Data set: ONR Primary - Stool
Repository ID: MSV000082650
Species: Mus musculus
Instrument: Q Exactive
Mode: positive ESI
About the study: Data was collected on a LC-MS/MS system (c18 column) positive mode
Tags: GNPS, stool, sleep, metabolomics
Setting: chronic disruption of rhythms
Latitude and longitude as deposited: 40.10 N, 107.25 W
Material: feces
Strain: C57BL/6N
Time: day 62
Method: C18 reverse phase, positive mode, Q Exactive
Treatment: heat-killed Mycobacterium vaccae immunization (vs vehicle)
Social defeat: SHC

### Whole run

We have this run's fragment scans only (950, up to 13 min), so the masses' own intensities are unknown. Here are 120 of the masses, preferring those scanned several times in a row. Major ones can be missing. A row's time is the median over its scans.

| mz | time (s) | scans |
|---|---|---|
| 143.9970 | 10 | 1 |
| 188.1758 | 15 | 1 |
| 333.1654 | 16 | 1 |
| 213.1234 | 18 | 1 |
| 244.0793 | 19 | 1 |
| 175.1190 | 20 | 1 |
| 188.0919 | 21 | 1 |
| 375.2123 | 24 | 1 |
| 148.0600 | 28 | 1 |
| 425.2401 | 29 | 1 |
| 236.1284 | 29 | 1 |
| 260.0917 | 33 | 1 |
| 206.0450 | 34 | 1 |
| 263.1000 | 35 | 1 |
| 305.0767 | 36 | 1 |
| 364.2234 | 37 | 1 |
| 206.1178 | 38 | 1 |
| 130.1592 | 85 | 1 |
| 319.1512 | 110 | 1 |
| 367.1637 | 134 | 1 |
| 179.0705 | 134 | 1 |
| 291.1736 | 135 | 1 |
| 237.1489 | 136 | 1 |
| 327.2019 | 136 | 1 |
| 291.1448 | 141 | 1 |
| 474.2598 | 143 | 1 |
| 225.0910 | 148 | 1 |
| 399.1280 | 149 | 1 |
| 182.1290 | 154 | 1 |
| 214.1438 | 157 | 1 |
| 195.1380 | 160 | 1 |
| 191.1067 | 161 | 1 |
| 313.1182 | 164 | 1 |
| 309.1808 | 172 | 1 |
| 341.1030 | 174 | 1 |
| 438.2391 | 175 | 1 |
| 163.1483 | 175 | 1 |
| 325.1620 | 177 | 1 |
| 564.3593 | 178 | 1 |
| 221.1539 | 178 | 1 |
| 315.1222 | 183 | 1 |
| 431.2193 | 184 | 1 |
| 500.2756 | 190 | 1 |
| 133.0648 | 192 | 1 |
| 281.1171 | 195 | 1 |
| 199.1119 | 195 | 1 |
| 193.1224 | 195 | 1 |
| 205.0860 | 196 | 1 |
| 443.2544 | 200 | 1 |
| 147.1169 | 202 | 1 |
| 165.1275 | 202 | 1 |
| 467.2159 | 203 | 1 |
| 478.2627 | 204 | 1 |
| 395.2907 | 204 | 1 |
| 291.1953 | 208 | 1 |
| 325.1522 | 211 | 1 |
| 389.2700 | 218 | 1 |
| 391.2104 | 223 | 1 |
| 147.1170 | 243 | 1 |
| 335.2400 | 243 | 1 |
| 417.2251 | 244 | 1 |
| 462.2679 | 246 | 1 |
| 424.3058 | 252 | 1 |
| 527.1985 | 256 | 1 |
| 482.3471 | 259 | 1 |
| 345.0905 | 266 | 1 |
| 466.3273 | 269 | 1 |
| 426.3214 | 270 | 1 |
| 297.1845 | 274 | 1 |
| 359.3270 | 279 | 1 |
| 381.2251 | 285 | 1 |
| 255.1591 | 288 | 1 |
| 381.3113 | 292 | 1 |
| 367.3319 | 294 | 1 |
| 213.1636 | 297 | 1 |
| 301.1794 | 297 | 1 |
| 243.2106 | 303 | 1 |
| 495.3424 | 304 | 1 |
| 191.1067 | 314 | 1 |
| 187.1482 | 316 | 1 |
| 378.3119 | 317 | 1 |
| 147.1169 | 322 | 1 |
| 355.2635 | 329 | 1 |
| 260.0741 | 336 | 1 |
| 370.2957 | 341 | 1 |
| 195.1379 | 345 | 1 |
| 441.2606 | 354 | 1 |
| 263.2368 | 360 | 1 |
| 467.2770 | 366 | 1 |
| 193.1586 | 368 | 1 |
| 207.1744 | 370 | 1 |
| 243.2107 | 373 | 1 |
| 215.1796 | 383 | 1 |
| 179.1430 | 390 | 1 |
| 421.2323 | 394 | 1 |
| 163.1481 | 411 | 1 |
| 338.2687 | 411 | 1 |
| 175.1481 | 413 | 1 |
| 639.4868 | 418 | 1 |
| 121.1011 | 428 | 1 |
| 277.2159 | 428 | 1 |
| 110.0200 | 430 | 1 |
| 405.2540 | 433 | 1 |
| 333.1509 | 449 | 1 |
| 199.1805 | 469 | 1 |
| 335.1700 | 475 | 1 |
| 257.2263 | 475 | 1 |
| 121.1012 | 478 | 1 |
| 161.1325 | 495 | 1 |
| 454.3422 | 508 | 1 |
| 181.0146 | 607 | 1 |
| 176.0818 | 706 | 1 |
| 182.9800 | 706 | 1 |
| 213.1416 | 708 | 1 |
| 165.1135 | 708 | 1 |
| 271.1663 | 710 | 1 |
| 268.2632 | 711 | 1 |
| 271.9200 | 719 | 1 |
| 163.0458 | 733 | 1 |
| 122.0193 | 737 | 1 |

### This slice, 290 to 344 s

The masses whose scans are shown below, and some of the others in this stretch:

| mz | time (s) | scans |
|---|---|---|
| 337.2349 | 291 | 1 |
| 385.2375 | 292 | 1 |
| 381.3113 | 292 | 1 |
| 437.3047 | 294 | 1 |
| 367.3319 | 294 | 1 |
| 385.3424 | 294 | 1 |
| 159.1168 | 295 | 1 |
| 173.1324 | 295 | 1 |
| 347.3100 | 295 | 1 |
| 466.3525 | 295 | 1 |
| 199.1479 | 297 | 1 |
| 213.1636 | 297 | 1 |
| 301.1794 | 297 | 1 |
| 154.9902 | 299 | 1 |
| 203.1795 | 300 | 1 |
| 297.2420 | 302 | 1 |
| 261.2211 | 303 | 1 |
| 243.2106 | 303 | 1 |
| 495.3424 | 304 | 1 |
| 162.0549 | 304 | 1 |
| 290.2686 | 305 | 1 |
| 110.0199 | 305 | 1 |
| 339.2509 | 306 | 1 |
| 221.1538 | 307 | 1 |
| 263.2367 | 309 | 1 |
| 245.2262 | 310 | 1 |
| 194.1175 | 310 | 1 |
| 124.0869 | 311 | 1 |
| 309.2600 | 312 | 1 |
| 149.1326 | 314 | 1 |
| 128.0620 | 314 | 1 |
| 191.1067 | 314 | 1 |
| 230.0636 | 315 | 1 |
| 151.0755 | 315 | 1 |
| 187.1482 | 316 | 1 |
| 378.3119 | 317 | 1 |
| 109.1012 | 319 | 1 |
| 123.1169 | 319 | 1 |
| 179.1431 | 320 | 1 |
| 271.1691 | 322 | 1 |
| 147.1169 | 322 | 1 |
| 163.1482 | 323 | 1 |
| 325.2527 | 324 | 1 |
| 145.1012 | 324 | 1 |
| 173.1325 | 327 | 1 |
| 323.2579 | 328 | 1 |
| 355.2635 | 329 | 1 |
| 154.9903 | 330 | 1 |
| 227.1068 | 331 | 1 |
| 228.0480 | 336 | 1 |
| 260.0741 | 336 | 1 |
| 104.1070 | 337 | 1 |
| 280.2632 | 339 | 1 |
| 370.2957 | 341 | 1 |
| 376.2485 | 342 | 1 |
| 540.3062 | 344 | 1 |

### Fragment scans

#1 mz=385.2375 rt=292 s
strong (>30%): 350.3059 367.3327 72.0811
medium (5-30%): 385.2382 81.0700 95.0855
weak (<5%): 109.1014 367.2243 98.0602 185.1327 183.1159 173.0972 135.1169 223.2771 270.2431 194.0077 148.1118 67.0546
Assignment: Composition C24H33O4+; not identified further. This scan alone may not settle the call. Some main peaks are unassigned, so the spectrum may be mixed.

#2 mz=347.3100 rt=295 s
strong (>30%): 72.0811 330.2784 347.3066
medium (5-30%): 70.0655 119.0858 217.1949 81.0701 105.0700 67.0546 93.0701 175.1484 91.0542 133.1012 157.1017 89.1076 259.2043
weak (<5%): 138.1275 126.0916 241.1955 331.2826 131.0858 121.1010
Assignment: By mass alone: 119.0858 C9H11+, 105.0700 C8H9+, 81.0701 C6H9+, 72.0811 C4H10N+, 70.0655 C4H8N+.

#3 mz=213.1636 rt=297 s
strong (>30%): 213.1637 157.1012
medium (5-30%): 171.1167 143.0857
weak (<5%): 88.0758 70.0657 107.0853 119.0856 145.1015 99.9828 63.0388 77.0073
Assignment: Mass differences fit C3H6 to 171.1167, C4H8 to 157.1012, C5H8 to 145.1015. By mass alone: 171.1167 C13H15+, 157.1012 C12H13+, 143.0857 C11H11+, 119.0856 C9H11+, 107.0853 C8H11+.

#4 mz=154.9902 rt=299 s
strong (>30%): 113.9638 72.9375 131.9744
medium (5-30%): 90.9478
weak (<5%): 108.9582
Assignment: Reads as inorganic or metal-containing ion. Estimated probability 0.80.

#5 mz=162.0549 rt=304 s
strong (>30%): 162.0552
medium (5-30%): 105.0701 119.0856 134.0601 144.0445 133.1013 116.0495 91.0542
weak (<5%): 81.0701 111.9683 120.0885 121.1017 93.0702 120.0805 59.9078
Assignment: Mass differences fit H2O to 144.0445, CO to 134.0601, CH2O2 to 116.0495. Likely formula C9H7NO2 ([M+H]+, ion C9H8NO2+).

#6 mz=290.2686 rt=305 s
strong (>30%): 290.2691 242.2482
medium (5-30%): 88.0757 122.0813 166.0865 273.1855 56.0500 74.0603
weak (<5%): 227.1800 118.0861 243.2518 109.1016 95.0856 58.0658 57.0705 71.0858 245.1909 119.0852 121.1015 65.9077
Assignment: Likely formula C16H35NO3 ([M+H]+, ion C16H36NO3+). Estimated probability 0.86.
Candidates for C16H35NO3 [M+H]+, with the chance of each: N,N-bis(2-hydroxyethyl)dodecan-1-amine oxide, CCCCCCCCCCCC[N+]([O-])(CCO)CCO (0.49) | none of these (0.51)

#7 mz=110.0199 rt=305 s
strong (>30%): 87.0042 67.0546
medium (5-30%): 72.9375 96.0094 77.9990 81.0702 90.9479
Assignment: Reads as inorganic or metal-containing ion. This scan alone may not settle the call. Estimated probability 0.90.

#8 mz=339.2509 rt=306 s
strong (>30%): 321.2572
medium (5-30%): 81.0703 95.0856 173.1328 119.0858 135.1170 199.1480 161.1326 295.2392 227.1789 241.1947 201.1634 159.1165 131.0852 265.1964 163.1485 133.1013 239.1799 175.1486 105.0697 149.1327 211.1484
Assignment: By mass alone: 135.1170 C10H15+, 131.0852 C10H11+, 119.0858 C9H11+, 95.0856 C7H11+, 81.0703 C6H9+.

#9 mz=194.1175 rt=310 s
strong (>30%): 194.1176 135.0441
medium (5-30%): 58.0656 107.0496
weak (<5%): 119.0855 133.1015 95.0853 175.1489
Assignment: Mass differences fit C3H9N to 135.0441. Tentatively (4-carboxyphenyl)methyl-trimethylazanium, C[N+](C)(C)Cc1ccc(C(=O)O)cc1 (C11H16NO2, [M]+). Estimated probability 0.57.
Candidates for C11H16NO2 [M]+, with the chance of each: (4-carboxyphenyl)methyl-trimethylazanium, C[N+](C)(C)Cc1ccc(C(=O)O)cc1 (0.57) | (3-carboxyphenyl)methyl-trimethylazanium, C[N+](C)(C)Cc1cccc(C(=O)O)c1 (0.06) | none of these (0.37)

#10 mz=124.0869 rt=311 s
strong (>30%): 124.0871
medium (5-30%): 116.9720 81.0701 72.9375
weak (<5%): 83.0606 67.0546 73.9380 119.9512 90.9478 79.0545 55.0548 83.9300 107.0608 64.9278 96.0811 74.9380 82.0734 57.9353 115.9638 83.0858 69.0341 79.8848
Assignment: Mass differences fit NH3 to 107.0608. Composition C6H10N3+; not identified further.

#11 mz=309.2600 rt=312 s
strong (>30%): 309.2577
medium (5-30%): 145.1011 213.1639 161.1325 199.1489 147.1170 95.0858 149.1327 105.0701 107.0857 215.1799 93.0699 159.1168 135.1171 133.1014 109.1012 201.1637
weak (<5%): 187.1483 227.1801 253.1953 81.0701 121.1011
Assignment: Best ion formula, uncertain: C23H33+. Estimated probability 0.71.

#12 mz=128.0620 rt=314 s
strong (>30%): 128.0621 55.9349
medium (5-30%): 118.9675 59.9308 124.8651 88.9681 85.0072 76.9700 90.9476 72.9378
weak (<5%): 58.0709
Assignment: Reads as inorganic or metal-containing ion. Estimated probability 0.80.

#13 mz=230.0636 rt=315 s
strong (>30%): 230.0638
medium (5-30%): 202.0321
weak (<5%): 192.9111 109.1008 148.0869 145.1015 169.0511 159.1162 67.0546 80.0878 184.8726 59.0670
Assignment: Mass differences fit C2H4 to 202.0321. Likely formula C13H11NOS ([M+H]+, ion C13H12NOS+). This scan alone may not settle the call. Estimated probability 0.85.
Candidates for C13H11NOS [M+H]+, with the chance of each: CCN1C(=O)c2cccc3c(S)ccc1c23 (in silico) (0.11) | none of these (0.89)

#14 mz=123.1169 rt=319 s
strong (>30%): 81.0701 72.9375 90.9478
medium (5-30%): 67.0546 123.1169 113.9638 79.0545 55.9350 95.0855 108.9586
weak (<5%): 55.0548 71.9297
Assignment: Mass differences fit C3H6 to 81.0701, C4H8 to 67.0546. Composition C9H15+; not identified further. This scan alone may not settle the call. Estimated probability 0.98.

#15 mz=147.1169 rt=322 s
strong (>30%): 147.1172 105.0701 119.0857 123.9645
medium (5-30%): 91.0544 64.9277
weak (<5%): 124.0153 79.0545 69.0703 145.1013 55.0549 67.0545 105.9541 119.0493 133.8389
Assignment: Mass differences fit C2H4 to 119.0857, C3H6 to 105.0701, C4H8 to 91.0544. Best ion formula, uncertain: C11H15+. Estimated probability 0.89.

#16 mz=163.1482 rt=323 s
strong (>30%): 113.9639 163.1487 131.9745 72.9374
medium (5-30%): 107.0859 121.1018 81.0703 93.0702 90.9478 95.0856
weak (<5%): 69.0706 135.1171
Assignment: Mass differences fit C3H6 to 121.1018, C4H8 to 107.0859. Composition C12H19+; not identified further. This scan alone may not settle the call. Some main peaks are unassigned, so the spectrum may be mixed.

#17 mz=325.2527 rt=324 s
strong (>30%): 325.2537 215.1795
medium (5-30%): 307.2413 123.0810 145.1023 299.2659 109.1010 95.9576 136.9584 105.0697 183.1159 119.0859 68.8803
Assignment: Best ion formula, uncertain: C23H33O+. Estimated probability 0.82.
Candidates for C23H32O [M+H]+, with the chance of each: 2,8-bis(4-methylphenyl)nonan-5-ol, Cc1ccc(C(C)CCC(O)CCC(C)c2ccc(C)cc2)cc1 (0.29) | CC(C=O)=CC=C(C)Cc1cc2c(cc1C)C(C)(C)CCC2(C)C (0.11) | C=C1CCC(C=CC=CCC=CCC=CC=CCCC=CCC)O1 (0.08) | none of these (0.52)

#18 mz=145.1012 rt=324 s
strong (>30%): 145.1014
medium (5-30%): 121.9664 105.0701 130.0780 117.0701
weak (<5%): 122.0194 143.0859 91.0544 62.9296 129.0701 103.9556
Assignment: Mass differences fit C2H4 to 117.0701. Composition C11H13+; not identified further. Estimated probability 1.00.

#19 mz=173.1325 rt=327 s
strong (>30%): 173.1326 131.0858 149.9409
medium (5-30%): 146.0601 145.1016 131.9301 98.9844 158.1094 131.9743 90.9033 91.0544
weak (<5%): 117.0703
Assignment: Mass differences fit C2H4 to 145.1016, C3H6 to 131.0858. Composition C13H17+; not identified further. Possibly formed in the source.

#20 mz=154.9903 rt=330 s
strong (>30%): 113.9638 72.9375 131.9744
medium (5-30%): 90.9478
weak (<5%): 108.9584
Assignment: Reads as inorganic or metal-containing ion. Estimated probability 0.80.

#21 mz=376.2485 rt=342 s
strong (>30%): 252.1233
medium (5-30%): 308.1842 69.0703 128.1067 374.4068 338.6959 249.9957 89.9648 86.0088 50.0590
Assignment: By mass alone: 128.1067 C7H14NO+, 69.0703 C5H9+. Ranked ion formulas (unconfirmed): C22H34NO4+, score 0.74.

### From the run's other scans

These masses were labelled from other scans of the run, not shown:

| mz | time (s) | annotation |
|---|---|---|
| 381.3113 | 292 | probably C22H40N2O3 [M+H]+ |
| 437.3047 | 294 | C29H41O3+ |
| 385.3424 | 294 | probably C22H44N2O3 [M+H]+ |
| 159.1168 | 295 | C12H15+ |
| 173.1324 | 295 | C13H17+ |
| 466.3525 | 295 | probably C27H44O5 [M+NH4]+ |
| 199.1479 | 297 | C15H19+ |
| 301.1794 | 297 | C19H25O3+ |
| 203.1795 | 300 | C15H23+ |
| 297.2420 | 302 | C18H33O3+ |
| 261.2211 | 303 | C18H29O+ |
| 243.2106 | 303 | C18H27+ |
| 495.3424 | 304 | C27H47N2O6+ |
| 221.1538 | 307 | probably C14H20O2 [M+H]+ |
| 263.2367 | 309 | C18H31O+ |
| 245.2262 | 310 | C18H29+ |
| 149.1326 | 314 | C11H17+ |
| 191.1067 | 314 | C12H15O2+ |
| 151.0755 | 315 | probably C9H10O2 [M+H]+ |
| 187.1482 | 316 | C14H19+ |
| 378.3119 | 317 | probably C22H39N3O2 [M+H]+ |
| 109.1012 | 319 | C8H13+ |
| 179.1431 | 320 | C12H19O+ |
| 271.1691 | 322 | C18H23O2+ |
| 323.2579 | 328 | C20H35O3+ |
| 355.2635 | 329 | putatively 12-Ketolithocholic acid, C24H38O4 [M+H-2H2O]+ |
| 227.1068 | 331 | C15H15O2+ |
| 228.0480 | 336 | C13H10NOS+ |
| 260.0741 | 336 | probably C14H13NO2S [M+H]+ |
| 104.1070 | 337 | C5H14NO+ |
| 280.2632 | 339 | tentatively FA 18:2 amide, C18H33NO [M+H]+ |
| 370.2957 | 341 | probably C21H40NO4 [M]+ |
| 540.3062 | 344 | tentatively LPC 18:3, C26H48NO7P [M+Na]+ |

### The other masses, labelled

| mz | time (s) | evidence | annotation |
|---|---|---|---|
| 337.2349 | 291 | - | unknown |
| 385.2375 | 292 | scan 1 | probably C24H33O4+ (the spectrum may be mixed) |
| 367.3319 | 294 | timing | probably [M+H-H2O]+ of the molecule that gives 385.3424 (C22H44N2O3) |
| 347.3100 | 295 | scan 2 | unknown |
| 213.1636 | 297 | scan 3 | unknown |
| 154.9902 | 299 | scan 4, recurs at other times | probably an inorganic or metal-containing ion (perhaps background, or a peak's tail) |
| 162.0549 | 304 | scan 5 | probably C9H7NO2 [M+H]+ |
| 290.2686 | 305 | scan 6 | probably C16H35NO3 [M+H]+ |
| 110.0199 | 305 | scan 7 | probably an inorganic or metal-containing ion |
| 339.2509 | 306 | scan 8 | unknown |
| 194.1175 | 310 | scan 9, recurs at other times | tentatively (4-carboxyphenyl)methyl-trimethylazanium, C11H16NO2 [M]+, usually a lab contaminant (perhaps background, or a peak's tail) |
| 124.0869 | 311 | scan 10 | probably C6H10N3+ |
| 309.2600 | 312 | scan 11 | tentatively C23H33+ |
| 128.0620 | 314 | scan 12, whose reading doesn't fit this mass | unknown |
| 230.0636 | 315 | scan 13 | probably C13H11NOS [M+H]+ |
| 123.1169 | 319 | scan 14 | probably C9H15+ |
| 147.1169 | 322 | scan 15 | tentatively C11H15+ |
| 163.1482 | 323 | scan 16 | probably C12H19+ (the spectrum may be mixed) |
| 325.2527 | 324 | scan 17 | tentatively C23H33O+ |
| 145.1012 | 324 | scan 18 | C11H13+ |
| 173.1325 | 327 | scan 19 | probably C13H17+ |
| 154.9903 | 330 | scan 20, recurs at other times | probably an inorganic or metal-containing ion (perhaps background, or a peak's tail) |
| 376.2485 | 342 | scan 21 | unknown |

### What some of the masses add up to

- At 294 s, 2 masses probably come from one molecule, C22H44N2O3: 385.3424 [M+H]+ and 367.3319 [M+H-H2O]+.